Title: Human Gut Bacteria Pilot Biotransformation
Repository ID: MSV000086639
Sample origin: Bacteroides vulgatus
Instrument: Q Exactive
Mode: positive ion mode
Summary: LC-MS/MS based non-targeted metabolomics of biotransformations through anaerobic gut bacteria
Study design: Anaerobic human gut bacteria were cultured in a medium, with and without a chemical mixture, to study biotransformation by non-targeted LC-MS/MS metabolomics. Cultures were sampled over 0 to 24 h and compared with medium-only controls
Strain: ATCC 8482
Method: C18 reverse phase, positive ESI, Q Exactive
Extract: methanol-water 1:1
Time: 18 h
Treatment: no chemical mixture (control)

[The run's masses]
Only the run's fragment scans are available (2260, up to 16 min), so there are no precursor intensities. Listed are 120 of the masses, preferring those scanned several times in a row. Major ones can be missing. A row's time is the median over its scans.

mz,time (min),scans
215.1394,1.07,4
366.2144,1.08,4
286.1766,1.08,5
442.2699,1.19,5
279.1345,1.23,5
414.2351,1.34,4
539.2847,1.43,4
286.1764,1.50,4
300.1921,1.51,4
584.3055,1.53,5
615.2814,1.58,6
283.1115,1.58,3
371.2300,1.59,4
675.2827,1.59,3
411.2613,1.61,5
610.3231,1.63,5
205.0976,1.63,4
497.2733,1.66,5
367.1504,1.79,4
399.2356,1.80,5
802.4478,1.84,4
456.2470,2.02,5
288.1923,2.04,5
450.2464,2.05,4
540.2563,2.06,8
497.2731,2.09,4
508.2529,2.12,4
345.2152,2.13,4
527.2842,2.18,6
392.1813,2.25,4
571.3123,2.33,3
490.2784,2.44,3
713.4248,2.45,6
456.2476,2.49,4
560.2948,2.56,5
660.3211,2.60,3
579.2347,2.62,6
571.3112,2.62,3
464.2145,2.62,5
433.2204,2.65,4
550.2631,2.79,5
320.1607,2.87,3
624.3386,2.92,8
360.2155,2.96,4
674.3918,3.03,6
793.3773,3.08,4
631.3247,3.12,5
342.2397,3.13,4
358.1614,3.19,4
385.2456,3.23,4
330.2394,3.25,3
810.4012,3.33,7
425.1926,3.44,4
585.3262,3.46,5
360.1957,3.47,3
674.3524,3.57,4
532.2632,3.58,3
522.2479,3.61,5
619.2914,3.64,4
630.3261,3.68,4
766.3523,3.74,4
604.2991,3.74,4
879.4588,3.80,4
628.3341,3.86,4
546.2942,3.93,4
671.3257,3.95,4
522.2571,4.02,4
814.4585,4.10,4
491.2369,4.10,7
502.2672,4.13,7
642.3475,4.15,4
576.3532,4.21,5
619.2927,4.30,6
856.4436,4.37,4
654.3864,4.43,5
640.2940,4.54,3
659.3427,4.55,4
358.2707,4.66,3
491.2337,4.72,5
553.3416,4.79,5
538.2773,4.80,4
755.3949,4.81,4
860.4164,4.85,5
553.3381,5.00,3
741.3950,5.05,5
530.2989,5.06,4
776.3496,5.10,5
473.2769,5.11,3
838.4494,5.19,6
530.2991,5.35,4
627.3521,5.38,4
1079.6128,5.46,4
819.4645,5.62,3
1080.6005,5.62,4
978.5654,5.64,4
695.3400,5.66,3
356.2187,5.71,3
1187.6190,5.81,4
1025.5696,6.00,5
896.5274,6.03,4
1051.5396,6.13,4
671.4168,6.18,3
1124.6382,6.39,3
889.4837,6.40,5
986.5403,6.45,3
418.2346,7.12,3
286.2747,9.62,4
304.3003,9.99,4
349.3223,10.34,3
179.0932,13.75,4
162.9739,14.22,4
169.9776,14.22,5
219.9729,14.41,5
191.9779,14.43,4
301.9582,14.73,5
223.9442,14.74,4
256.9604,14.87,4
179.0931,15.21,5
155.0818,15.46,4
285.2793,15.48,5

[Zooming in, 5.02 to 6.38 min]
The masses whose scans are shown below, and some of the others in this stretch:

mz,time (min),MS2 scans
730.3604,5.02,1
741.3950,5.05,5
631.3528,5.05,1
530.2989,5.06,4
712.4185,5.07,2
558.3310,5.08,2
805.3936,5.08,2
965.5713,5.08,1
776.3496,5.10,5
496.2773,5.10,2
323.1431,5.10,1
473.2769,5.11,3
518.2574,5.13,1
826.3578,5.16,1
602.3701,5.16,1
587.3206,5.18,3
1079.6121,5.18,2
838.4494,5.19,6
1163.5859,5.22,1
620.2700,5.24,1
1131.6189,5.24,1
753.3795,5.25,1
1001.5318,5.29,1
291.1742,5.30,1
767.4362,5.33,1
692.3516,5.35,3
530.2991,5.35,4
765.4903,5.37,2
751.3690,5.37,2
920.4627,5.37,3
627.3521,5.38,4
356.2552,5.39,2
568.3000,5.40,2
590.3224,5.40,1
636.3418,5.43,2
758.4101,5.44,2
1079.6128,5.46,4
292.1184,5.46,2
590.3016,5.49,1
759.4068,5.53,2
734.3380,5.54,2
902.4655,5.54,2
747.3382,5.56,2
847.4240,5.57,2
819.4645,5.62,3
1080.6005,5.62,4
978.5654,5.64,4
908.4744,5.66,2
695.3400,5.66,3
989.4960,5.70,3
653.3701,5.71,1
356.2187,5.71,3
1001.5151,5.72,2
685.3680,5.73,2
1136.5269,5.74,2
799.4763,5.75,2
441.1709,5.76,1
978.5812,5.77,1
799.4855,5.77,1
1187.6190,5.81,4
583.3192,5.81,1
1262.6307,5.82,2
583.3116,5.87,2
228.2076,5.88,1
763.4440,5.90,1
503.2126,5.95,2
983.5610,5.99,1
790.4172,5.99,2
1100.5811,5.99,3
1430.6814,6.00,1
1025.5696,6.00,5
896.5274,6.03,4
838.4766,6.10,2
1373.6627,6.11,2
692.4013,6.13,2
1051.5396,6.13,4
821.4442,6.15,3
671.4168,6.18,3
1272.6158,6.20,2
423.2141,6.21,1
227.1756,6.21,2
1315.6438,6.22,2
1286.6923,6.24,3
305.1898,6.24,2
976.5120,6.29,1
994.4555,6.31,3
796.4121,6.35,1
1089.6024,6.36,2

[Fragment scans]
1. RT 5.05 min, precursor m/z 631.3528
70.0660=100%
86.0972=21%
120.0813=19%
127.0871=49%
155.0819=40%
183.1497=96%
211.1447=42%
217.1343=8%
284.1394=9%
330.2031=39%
Low-mass fragments fit 155.0819 C7H11N2O2+, 127.0871 C6H11N2O+, 120.0813 C8H10N+, 86.0972 C5H12N+, 70.0660 C4H8N+. Possible markers: 120.0813 (phenylalanine immonium), 86.0972 (leucine or isoleucine immonium), 70.0660 (proline immonium).

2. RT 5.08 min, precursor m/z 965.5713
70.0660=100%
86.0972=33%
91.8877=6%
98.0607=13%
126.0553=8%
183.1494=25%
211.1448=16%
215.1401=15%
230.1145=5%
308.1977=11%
Best ion formula, uncertain: C45H77N10O13+.
Chance of each structure for C45H76N10O13 [M+H]+: CCC(C)C(N)C(=O)N1CCCC1C(=O)N1CCCC1C(=O)NC(CC(C)C)C(=O)NC(C(=O)NC(CCC(N)=O)C(=O)NC(C(=O)N1CCCC1C(=O)NC(C(=O)O)C(C)C)C(C)O)C(C)O (0.12); other (0.88)
Fragment ions: 70.0660 C4H8N+; 86.0972 C5H12N+; 98.0607 C5H8NO+; 126.0553 C6H8NO2+; 183.1494 C10H19N2O+; 211.1448 C11H19N2O2+; 215.1401 C10H19N2O3+; 230.1145 C9H16N3O4+; 308.1977 C16H26N3O3+

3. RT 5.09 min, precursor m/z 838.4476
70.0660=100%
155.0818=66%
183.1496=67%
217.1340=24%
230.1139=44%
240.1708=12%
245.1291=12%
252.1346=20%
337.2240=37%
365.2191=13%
Tentatively CCC(C)C(NC(=O)C1CCCN1C(=O)CNC(=O)C1CCCN1C(=O)C(Cc1ccccc1)NC(=O)C1CCCN1)C(=O)N1CCCC1C(=O)NC(CC(N)=O)C(=O)O or a related isomer (C41H59N9O10, [M+H]+). Likely class: Peptidomimetics.
Chance of each structure for C41H59N9O10 [M+H]+: CCC(C)C(NC(=O)C1CCCN1C(=O)CNC(=O)C1CCCN1C(=O)C(Cc1ccccc1)NC(=O)C1CCCN1)C(=O)N1CCCC1C(=O)NC(CC(N)=O)C(=O)O (0.42); CC(C)CC(NC(=O)C1CCCN1C(=O)CNC(=O)C1CCCN1C(=O)C(Cc1ccccc1)NC(=O)C1CCCN1)C(=O)N1CCCC1C(=O)NC(CC(N)=O)C(=O)O (in silico) (0.03); other (0.55)
Fragment ions: 70.0660 C4H8N+; 155.0818 C7H11N2O2+; 183.1496 C10H19N2O+; 217.1340 C13H17N2O+; 230.1139 C9H16N3O4+; 240.1708 C12H22N3O2+; 245.1291 C14H17N2O2+; 252.1346 C12H18N3O3+

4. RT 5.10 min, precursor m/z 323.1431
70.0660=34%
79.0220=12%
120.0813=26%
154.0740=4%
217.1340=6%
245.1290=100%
Tentative formulas, best first: C16H23N2O3S+, score 0.90. If right, neutral C16H22N2O3S, [M+H]+. If C16H23N2O3S+: fragments: 245.1290 C14H17N2O2+, 217.1340 C13H17N2O+, 120.0813 C8H10N+, 79.0220 C2H7OS+, 70.0660 C4H8N+.

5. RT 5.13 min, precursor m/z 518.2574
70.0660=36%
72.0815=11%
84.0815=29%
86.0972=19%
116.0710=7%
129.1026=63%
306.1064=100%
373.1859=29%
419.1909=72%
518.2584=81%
Best ion formula, uncertain: C23H37N5NaO7+. Another ion of the same compound would help confirm this.
Fragment ions: 70.0660 C4H8N+; 72.0815 C4H10N+; 84.0815 C5H10N+; 86.0972 C5H12N+; 116.0710 C5H10NO2+; 129.1026 C6H13N2O+; 373.1859 C17H26N4NaO4+; 419.1909 C18H28N4NaO6+; 518.2584 precursor

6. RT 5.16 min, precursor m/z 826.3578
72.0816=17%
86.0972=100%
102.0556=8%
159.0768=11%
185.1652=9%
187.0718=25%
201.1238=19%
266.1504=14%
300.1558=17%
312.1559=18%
Low-mass fragments fit 159.0768 C6H11N2O3+, 102.0556 C4H8NO2+, 86.0972 C5H12N+, 72.0816 C4H10N+. Possible markers: 86.0972 (leucine or isoleucine immonium).

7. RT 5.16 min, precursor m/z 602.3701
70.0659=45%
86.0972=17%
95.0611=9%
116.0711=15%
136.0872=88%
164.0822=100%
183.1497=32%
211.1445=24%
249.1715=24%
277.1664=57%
Low-mass fragments fit 136.0872 C7H10N3+, 116.0711 C5H10NO2+, 95.0611 C5H7N2+, 86.0972 C5H12N+, 70.0659 C4H8N+. Possible markers: 86.0972 (leucine or isoleucine immonium), 70.0659 (proline immonium).

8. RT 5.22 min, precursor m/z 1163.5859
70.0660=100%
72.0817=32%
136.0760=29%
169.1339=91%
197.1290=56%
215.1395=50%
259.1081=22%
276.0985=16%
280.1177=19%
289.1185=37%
Low-mass fragments fit 136.0760 C8H10NO+, 72.0817 C4H10N+, 70.0660 C4H8N+. Possible markers: 136.0760 (tyrosine immonium), 70.0660 (proline immonium).

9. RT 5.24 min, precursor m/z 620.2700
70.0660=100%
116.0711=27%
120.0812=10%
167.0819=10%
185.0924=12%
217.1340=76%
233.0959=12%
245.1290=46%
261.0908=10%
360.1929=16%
Low-mass fragments fit 167.0819 C8H11N2O2+, 120.0812 C8H10N+, 116.0711 C5H10NO2+, 70.0660 C4H8N+. Possible markers: 70.0660 (proline immonium).

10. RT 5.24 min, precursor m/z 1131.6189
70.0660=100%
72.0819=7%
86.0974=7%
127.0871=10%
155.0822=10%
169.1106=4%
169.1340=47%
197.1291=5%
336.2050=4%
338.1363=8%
Best ion formula, uncertain: C51H83N14O15+.
Fragment ions: 70.0660 C4H8N+; 72.0819 C4H10N+; 86.0974 C5H12N+; 127.0871 C6H11N2O+; 155.0822 C7H11N2O2+; 169.1340 C9H17N2O+; 197.1291 C10H17N2O2+

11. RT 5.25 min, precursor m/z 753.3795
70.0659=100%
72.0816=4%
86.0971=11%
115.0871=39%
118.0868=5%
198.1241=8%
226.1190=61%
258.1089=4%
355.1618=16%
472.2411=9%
C33H53N8O12+; most likely C33H52N8O12 as [M+H]+. No structure assigned. Likely class: Polypeptides.
Chance of each structure for C33H52N8O12 [M+H]+: CC(C)CC(NC(=O)CNC(=O)C1CCC(=O)N1)C(=O)N1CCCC1C(=O)NC(CCC(N)=O)C(=O)NC(CCC(=O)O)C(=O)NC(C(=O)O)C(C)C (in silico) (0.06); CCC(C)C(NC(=O)CNC(=O)C1CCC(=O)N1)C(=O)N1CCCC1C(=O)NC(CCC(N)=O)C(=O)NC(CCC(=O)O)C(=O)NC(C(=O)O)C(C)C (in silico) (0.04); other (0.90)
Fragment ions: 70.0659 C4H8N+; 72.0816 C4H10N+; 86.0971 C5H12N+; 115.0871 C5H11N2O+; 118.0868 C5H12NO2+; 198.1241 C9H16N3O2+; 226.1190 C10H16N3O3+

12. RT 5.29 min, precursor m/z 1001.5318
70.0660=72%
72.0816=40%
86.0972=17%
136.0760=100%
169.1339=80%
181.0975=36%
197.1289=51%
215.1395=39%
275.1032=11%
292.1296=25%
[M+H]+ of C47H72N10O14; probably CC(C)CC(NC(=O)C(NC(=O)C1CCCN1C(=O)C(CCC(=O)O)NC(=O)C(CCC(N)=O)NC(=O)C(N)Cc1ccc(O)cc1)C(C)C)C(=O)NCC(=O)N1CCCC1C(=O)NC(C(=O)O)C(C)C or a near isomer. Likely class: Carboxylic acids and derivatives.
Fragment ions: 70.0660 C4H8N+; 72.0816 C4H10N+; 86.0972 C5H12N+; 136.0760 C8H10NO+; 169.1339 C9H17N2O+; 181.0975 C9H13N2O2+; 197.1289 C10H17N2O2+; 215.1395 C10H19N2O3+; 275.1032 C14H15N2O4+; 292.1296 C14H18N3O4+

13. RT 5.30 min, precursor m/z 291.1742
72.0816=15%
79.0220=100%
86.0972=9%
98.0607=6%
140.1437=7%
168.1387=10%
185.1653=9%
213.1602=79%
Tentative formulas, best first: C13H27N2O3S+, score 0.86. If right, neutral C13H26N2O3S, [M+H]+. If C13H27N2O3S+: peaks explained: 213.1602 C11H21N2O2+, 185.1653 C10H21N2O+, 168.1387 C10H18NO+, 140.1437 C9H18N+, 98.0607 C5H8NO+, 86.0972 C5H12N+, 79.0220 C2H7OS+, 72.0816 C4H10N+.

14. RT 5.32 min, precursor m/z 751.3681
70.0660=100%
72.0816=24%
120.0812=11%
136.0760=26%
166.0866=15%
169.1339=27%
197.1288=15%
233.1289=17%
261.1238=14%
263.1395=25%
Tentatively CC(C)C(NC(=O)C1CCCN1C(=O)C(N)Cc1ccc(O)cc1)C(=O)NC(CCC(=O)O)C(=O)N1CCCC1C(=O)NC(Cc1ccccc1)C(=O)O or a related isomer (C38H50N6O10, [M+H]+). Likely class: Carboxylic acids and derivatives.
Fragment ions: 70.0660 C4H8N+; 72.0816 C4H10N+; 120.0812 C8H10N+; 136.0760 C8H10NO+; 166.0866 C9H12NO2+; 169.1339 C9H17N2O+; 197.1288 C10H17N2O2+; 233.1289 C13H17N2O2+; 261.1238 C14H17N2O3+; 263.1395 C14H19N2O3+

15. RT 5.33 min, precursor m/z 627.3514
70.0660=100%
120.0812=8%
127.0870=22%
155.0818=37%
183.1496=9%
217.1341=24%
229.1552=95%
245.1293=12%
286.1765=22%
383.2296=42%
[M+H]+ of C32H46N6O7; probably Isoleucine, L-prolyl-phenylalanyl-prolylglycyl-prolyl-, CCC(C)C(NC(=O)C1CCCN1C(=O)CNC(=O)C1CCCN1C(=O)C(Cc1ccccc1)NC(=O)C1CCCN1)C(=O)O or a near isomer. Likely class: Polypeptides.
Fragment ions: 70.0660 C4H8N+; 120.0812 C8H10N+; 127.0870 C6H11N2O+; 155.0818 C7H11N2O2+; 183.1496 C10H19N2O+; 217.1341 C13H17N2O+; 229.1552 C11H21N2O3+; 245.1293 C14H17N2O2+; 286.1765 C13H24N3O4+; 383.2296 C18H31N4O5+

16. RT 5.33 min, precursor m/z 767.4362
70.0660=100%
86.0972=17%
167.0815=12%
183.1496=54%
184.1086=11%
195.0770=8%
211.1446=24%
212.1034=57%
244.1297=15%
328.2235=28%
Best ion formula, uncertain: C35H59N8O11+.
Fragment ions: 70.0660 C4H8N+; 86.0972 C5H12N+; 167.0815 C8H11N2O2+; 183.1496 C10H19N2O+; 184.1086 C8H14N3O2+; 195.0770 C9H11N2O3+; 211.1446 C11H19N2O2+; 212.1034 C9H14N3O3+; 244.1297 C10H18N3O4+; 328.2235 C16H30N3O4+

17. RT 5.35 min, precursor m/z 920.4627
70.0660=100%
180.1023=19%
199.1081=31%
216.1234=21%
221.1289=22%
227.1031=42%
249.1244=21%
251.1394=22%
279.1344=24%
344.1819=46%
Low-mass fragments fit 70.0660 C4H8N+. Possible markers: 70.0660 (proline immonium).

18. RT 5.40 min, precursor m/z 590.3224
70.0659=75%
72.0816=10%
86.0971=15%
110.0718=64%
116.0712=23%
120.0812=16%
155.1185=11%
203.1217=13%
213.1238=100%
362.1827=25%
Low-mass fragments fit 155.1185 C8H15N2O+, 120.0812 C8H10N+, 116.0712 C5H10NO2+, 110.0718 C5H8N3+, 86.0971 C5H12N+, 72.0816 C4H10N+, 70.0659 C4H8N+. Possible markers: 120.0812 (phenylalanine immonium), 110.0718 (histidine immonium), 86.0971 (leucine or isoleucine immonium).

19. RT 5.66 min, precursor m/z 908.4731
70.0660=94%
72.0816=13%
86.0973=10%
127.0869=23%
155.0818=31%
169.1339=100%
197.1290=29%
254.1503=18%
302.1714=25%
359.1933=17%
Low-mass fragments fit 169.1339 C9H17N2O+, 155.0818 C7H11N2O2+, 127.0869 C6H11N2O+, 86.0973 C5H12N+, 72.0816 C4H10N+, 70.0660 C4H8N+. Possible markers: 70.0660 (proline immonium).

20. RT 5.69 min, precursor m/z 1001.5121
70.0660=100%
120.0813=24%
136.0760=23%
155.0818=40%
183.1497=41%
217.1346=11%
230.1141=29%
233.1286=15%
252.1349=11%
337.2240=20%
Tentatively CCC(C)C(NC(=O)C1CCCN1C(=O)CNC(=O)C1CCCN1C(=O)C(Cc1ccccc1)NC(=O)C1CCCN1C(=O)C(N)Cc1ccc(O)cc1)C(=O)N1CCCC1C(=O)NC(CC(N)=O)C(=O)O or a related isomer (C50H68N10O12, [M+H]+).
Chance of each structure for C50H68N10O12 [M+H]+: CCC(C)C(NC(=O)C1CCCN1C(=O)CNC(=O)C1CCCN1C(=O)C(Cc1ccccc1)NC(=O)C1CCCN1C(=O)C(N)Cc1ccc(O)cc1)C(=O)N1CCCC1C(=O)NC(CC(N)=O)C(=O)O (0.41); other (0.59)
Fragment ions: 70.0660 C4H8N+; 120.0813 C8H10N+; 136.0760 C8H10NO+; 155.0818 C7H11N2O2+; 183.1497 C10H19N2O+; 217.1346 C13H17N2O+; 230.1141 C9H16N3O4+; 233.1286 C13H17N2O2+; 252.1349 C12H18N3O3+

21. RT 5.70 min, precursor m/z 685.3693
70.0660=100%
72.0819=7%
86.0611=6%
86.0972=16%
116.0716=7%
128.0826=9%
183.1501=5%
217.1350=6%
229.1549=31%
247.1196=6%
Best ion formula, uncertain: C33H49N8O8+.
Fragment ions: 70.0660 C4H8N+; 72.0819 C4H10N+; 86.0611 C4H8NO+; 86.0972 C5H12N+; 116.0716 C5H10NO2+; 128.0826 C5H10N3O+; 183.1501 C10H19N2O+; 217.1350 C13H17N2O+; 229.1549 C11H21N2O3+; 247.1196 C12H15N4O2+

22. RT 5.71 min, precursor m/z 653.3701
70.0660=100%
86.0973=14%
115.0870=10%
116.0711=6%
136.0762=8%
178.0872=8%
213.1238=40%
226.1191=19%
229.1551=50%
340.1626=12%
Low-mass fragments fit 136.0762 C8H10NO+, 116.0711 C5H10NO2+, 115.0870 C5H11N2O+, 86.0973 C5H12N+, 70.0660 C4H8N+. Possible markers: 70.0660 (proline immonium).

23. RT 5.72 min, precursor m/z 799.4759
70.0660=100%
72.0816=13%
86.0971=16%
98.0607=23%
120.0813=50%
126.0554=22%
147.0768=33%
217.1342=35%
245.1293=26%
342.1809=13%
Best ion formula, uncertain: C40H63N8O9+. A better scan would help confirm this.
Fragment ions: 70.0660 C4H8N+; 72.0816 C4H10N+; 86.0971 C5H12N+; 98.0607 C5H8NO+; 120.0813 C8H10N+; 126.0554 C6H8NO2+; 147.0768 C5H11N2O3+; 217.1342 C13H17N2O+; 245.1293 C14H17N2O2+

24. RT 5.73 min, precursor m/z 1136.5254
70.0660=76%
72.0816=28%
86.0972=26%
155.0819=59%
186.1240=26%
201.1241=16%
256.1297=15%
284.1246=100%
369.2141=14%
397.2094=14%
Low-mass fragments fit 155.0819 C7H11N2O2+, 86.0972 C5H12N+, 72.0816 C4H10N+, 70.0660 C4H8N+. Possible markers: 86.0972 (leucine or isoleucine immonium), 70.0660 (proline immonium).

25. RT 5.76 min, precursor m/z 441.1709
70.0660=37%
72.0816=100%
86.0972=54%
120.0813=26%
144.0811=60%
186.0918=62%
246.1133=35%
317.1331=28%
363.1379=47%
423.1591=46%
Low-mass fragments fit 144.0811 C10H10N+, 120.0813 C8H10N+, 86.0972 C5H12N+, 72.0816 C4H10N+, 70.0660 C4H8N+. Possible markers: 120.0813 (phenylalanine immonium), 86.0972 (leucine or isoleucine immonium), 70.0660 (proline immonium). Tentative formulas, best first: C20H29N2O7S+, score 0.44.

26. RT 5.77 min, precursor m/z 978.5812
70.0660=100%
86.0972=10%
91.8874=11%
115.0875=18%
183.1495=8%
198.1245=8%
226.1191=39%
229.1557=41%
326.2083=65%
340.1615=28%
Low-mass fragments fit 115.0875 C5H11N2O+, 86.0972 C5H12N+, 70.0660 C4H8N+. Possible markers: 70.0660 (proline immonium).

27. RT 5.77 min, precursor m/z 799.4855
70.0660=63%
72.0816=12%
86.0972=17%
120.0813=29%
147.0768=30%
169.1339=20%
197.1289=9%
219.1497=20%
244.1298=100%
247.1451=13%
Low-mass fragments fit 169.1339 C9H17N2O+, 147.0768 C5H11N2O3+, 120.0813 C8H10N+, 86.0972 C5H12N+, 72.0816 C4H10N+, 70.0660 C4H8N+. Possible markers: 120.0813 (phenylalanine immonium), 86.0972 (leucine or isoleucine immonium), 70.0660 (proline immonium).

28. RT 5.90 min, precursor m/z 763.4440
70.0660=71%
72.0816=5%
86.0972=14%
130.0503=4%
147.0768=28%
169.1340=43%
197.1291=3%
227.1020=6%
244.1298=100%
Low-mass fragments fit 169.1340 C9H17N2O+, 147.0768 C5H11N2O3+, 86.0972 C5H12N+, 70.0660 C4H8N+. Possible markers: 70.0660 (proline immonium).

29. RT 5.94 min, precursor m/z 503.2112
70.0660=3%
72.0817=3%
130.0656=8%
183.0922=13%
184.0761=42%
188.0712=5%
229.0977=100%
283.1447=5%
Low-mass fragments fit 130.0656 C9H8N+.

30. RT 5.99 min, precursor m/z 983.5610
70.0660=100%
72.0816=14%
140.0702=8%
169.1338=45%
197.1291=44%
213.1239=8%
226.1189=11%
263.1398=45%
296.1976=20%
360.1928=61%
Best ion formula, uncertain: C48H75N10O12+.
Fragment ions: 70.0660 C4H8N+; 72.0816 C4H10N+; 140.0702 C7H10NO2+; 169.1338 C9H17N2O+; 197.1291 C10H17N2O2+; 213.1239 C10H17N2O3+; 226.1189 C10H16N3O3+; 263.1398 C14H19N2O3+; 296.1976 C15H26N3O3+

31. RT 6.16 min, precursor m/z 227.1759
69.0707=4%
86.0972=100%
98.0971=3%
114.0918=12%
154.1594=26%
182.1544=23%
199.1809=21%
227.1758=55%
Composition C12H23N2O2+; not identified further. Likely class: Carboxylic acids and derivatives. Possibly formed in the source.
Fragment ions: 86.0972 C5H12N+; 114.0918 C6H12NO+; 154.1594 C10H20N+; 182.1544 C11H20NO+; 199.1809 C11H23N2O+; 227.1758 precursor

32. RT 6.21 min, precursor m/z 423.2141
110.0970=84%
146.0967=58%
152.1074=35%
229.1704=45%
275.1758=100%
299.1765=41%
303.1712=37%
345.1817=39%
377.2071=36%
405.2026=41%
C21H31N2O7+; most likely C21H30N2O7 as [M+H]+. No structure assigned.
Fragment ions: 110.0970 C7H12N+; 146.0967 C10H12N+; 152.1074 C9H14NO+; 229.1704 C15H21N2+; 275.1758 C16H23N2O2+; 299.1765 C18H23N2O2+; 303.1712 C17H23N2O3+; 345.1817 C19H25N2O4+; 377.2071 C20H29N2O5+; 405.2026 C21H29N2O6+

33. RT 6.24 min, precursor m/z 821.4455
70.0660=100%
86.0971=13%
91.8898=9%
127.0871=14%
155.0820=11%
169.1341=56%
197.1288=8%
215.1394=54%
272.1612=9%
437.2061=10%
C38H61N8O12+; most likely C38H60N8O12 as [M+H]+. No structure assigned. Likely class: Polypeptides.
Chance of each structure for C38H60N8O12 [M+H]+: CC(C)CC(NC(=O)C(NC(=O)C1CCCN1C(=O)C(CCC(=O)O)NC(=O)C1CCC(=O)N1)C(C)C)C(=O)NCC(=O)N1CCCC1C(=O)NC(C(=O)O)C(C)C (in silico) (0.19); other (0.81)
Fragment ions: 70.0660 C4H8N+; 86.0971 C5H12N+; 127.0871 C6H11N2O+; 155.0820 C7H11N2O2+; 169.1341 C9H17N2O+; 197.1288 C10H17N2O2+; 215.1394 C10H19N2O3+; 272.1612 C12H22N3O4+

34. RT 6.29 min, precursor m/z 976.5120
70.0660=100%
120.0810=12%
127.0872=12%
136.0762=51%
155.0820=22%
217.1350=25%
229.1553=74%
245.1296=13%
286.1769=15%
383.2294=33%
Low-mass fragments fit 155.0820 C7H11N2O2+, 136.0762 C8H10NO+, 127.0872 C6H11N2O+, 120.0810 C8H10N+, 70.0660 C4H8N+. Possible markers: 136.0762 (tyrosine immonium), 70.0660 (proline immonium).

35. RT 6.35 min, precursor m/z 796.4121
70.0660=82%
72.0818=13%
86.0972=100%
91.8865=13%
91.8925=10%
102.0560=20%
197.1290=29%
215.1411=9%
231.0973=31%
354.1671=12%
Low-mass fragments fit 102.0560 C4H8NO2+, 86.0972 C5H12N+, 70.0660 C4H8N+. Possible markers: 86.0972 (leucine or isoleucine immonium), 70.0660 (proline immonium).

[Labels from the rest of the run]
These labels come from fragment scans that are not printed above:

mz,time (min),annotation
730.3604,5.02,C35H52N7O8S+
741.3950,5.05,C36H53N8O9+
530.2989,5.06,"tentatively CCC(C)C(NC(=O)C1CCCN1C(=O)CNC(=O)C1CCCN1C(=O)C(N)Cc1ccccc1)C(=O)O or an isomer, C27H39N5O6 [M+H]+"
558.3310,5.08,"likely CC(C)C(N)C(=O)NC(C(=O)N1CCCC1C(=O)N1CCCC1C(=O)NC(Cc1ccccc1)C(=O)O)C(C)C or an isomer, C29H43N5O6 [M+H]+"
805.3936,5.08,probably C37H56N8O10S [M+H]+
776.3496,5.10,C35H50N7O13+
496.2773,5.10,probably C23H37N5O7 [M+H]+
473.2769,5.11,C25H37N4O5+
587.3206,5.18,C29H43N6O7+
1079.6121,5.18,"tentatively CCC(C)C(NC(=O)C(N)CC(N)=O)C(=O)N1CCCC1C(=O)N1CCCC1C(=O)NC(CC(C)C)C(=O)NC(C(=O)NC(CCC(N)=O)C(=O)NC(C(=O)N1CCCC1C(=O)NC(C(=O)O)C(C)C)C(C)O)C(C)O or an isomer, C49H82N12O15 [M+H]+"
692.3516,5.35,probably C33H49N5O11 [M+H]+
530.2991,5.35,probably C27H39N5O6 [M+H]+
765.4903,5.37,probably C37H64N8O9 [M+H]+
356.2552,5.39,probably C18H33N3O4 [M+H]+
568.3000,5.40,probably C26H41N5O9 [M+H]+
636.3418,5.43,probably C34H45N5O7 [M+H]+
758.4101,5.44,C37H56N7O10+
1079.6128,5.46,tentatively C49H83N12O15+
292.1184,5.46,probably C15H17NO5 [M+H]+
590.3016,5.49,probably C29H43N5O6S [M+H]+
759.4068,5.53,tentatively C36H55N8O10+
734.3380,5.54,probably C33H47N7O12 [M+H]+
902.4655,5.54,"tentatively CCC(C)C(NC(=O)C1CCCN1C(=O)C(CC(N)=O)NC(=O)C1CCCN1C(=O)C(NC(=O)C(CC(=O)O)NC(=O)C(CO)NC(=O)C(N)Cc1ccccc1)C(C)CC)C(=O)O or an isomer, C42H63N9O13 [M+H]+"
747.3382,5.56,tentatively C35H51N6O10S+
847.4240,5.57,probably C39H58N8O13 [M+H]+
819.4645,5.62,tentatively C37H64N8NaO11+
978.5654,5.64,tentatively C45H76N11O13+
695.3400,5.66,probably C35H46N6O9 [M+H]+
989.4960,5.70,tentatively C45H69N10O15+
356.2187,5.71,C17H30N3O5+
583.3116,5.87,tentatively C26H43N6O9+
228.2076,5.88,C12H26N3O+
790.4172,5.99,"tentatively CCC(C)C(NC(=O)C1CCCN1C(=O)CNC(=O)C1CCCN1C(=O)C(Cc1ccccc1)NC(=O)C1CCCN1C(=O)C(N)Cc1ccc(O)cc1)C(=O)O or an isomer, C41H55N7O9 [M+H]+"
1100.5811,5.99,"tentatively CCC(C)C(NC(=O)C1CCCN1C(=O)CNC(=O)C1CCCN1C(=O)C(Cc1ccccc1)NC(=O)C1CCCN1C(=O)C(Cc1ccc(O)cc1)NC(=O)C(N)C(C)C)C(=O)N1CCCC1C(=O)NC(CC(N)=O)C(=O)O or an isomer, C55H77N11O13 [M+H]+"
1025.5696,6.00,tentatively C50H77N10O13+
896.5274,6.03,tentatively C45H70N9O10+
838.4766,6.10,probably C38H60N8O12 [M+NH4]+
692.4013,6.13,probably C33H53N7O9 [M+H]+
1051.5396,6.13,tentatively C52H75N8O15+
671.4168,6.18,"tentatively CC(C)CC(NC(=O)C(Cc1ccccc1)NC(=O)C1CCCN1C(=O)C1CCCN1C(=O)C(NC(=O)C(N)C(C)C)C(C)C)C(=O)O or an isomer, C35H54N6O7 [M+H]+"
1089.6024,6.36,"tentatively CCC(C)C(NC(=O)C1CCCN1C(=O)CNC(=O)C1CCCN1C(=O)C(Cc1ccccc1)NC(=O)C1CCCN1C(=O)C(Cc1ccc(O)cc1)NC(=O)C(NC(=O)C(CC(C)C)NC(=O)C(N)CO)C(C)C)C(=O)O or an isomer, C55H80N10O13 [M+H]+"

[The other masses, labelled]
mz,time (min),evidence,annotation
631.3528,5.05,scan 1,unknown
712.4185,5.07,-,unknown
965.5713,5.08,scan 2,tentatively C45H77N10O13+
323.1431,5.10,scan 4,unknown
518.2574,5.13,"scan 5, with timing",probably [M+Na]+ of the molecule that gives 496.2773 (C23H37N5O7)
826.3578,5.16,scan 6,unknown
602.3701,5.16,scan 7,unknown
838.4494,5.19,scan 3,"tentatively CCC(C)C(NC(=O)C1CCCN1C(=O)CNC(=O)C1CCCN1C(=O)C(Cc1ccccc1)NC(=O)C1CCCN1)C(=O)N1CCCC1C(=O)NC(CC(N)=O)C(=O)O or an isomer, C41H59N9O10 [M+H]+"
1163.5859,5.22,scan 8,unknown
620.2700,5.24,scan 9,unknown
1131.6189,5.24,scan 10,tentatively C51H83N14O15+
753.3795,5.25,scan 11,probably C33H52N8O12 [M+H]+
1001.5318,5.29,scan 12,"likely CC(C)CC(NC(=O)C(NC(=O)C1CCCN1C(=O)C(CCC(=O)O)NC(=O)C(CCC(N)=O)NC(=O)C(N)Cc1ccc(O)cc1)C(C)C)C(=O)NCC(=O)N1CCCC1C(=O)NC(C(=O)O)C(C)C or an isomer, C47H72N10O14 [M+H]+"
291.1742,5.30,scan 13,unknown
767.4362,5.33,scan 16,tentatively C35H59N8O11+
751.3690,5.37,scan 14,"tentatively CC(C)C(NC(=O)C1CCCN1C(=O)C(N)Cc1ccc(O)cc1)C(=O)NC(CCC(=O)O)C(=O)N1CCCC1C(=O)NC(Cc1ccccc1)C(=O)O or an isomer, C38H50N6O10 [M+H]+"
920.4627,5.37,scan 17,unknown
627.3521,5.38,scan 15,"likely Isoleucine, L-prolyl-phenylalanyl-prolylglycyl-prolyl- or an isomer, C32H46N6O7 [M+H]+"
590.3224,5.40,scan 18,unknown
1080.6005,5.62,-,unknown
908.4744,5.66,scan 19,unknown
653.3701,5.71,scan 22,unknown
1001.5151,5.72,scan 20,"tentatively CCC(C)C(NC(=O)C1CCCN1C(=O)CNC(=O)C1CCCN1C(=O)C(Cc1ccccc1)NC(=O)C1CCCN1C(=O)C(N)Cc1ccc(O)cc1)C(=O)N1CCCC1C(=O)NC(CC(N)=O)C(=O)O or an isomer, C50H68N10O12 [M+H]+"
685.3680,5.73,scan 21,tentatively C33H49N8O8+
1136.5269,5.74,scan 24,unknown
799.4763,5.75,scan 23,tentatively C40H63N8O9+
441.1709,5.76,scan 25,unknown
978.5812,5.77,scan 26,unknown
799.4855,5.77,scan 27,unknown
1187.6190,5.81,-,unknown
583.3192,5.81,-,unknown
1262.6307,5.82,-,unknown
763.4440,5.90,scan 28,unknown
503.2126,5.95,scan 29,unknown
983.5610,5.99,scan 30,tentatively C48H75N10O12+
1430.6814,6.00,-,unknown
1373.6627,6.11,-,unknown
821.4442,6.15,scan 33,probably C38H60N8O12 [M+H]+
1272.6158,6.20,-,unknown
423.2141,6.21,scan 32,probably C21H30N2O7 [M+H]+
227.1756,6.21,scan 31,C12H23N2O2+
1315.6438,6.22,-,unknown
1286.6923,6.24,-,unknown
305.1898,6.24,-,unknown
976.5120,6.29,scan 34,unknown
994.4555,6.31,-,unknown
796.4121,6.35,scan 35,unknown

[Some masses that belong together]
- At 5.10 min, 2 masses probably come from one molecule, C23H37N5O7: 496.2773 [M+H]+ and 518.2574 [M+Na]+.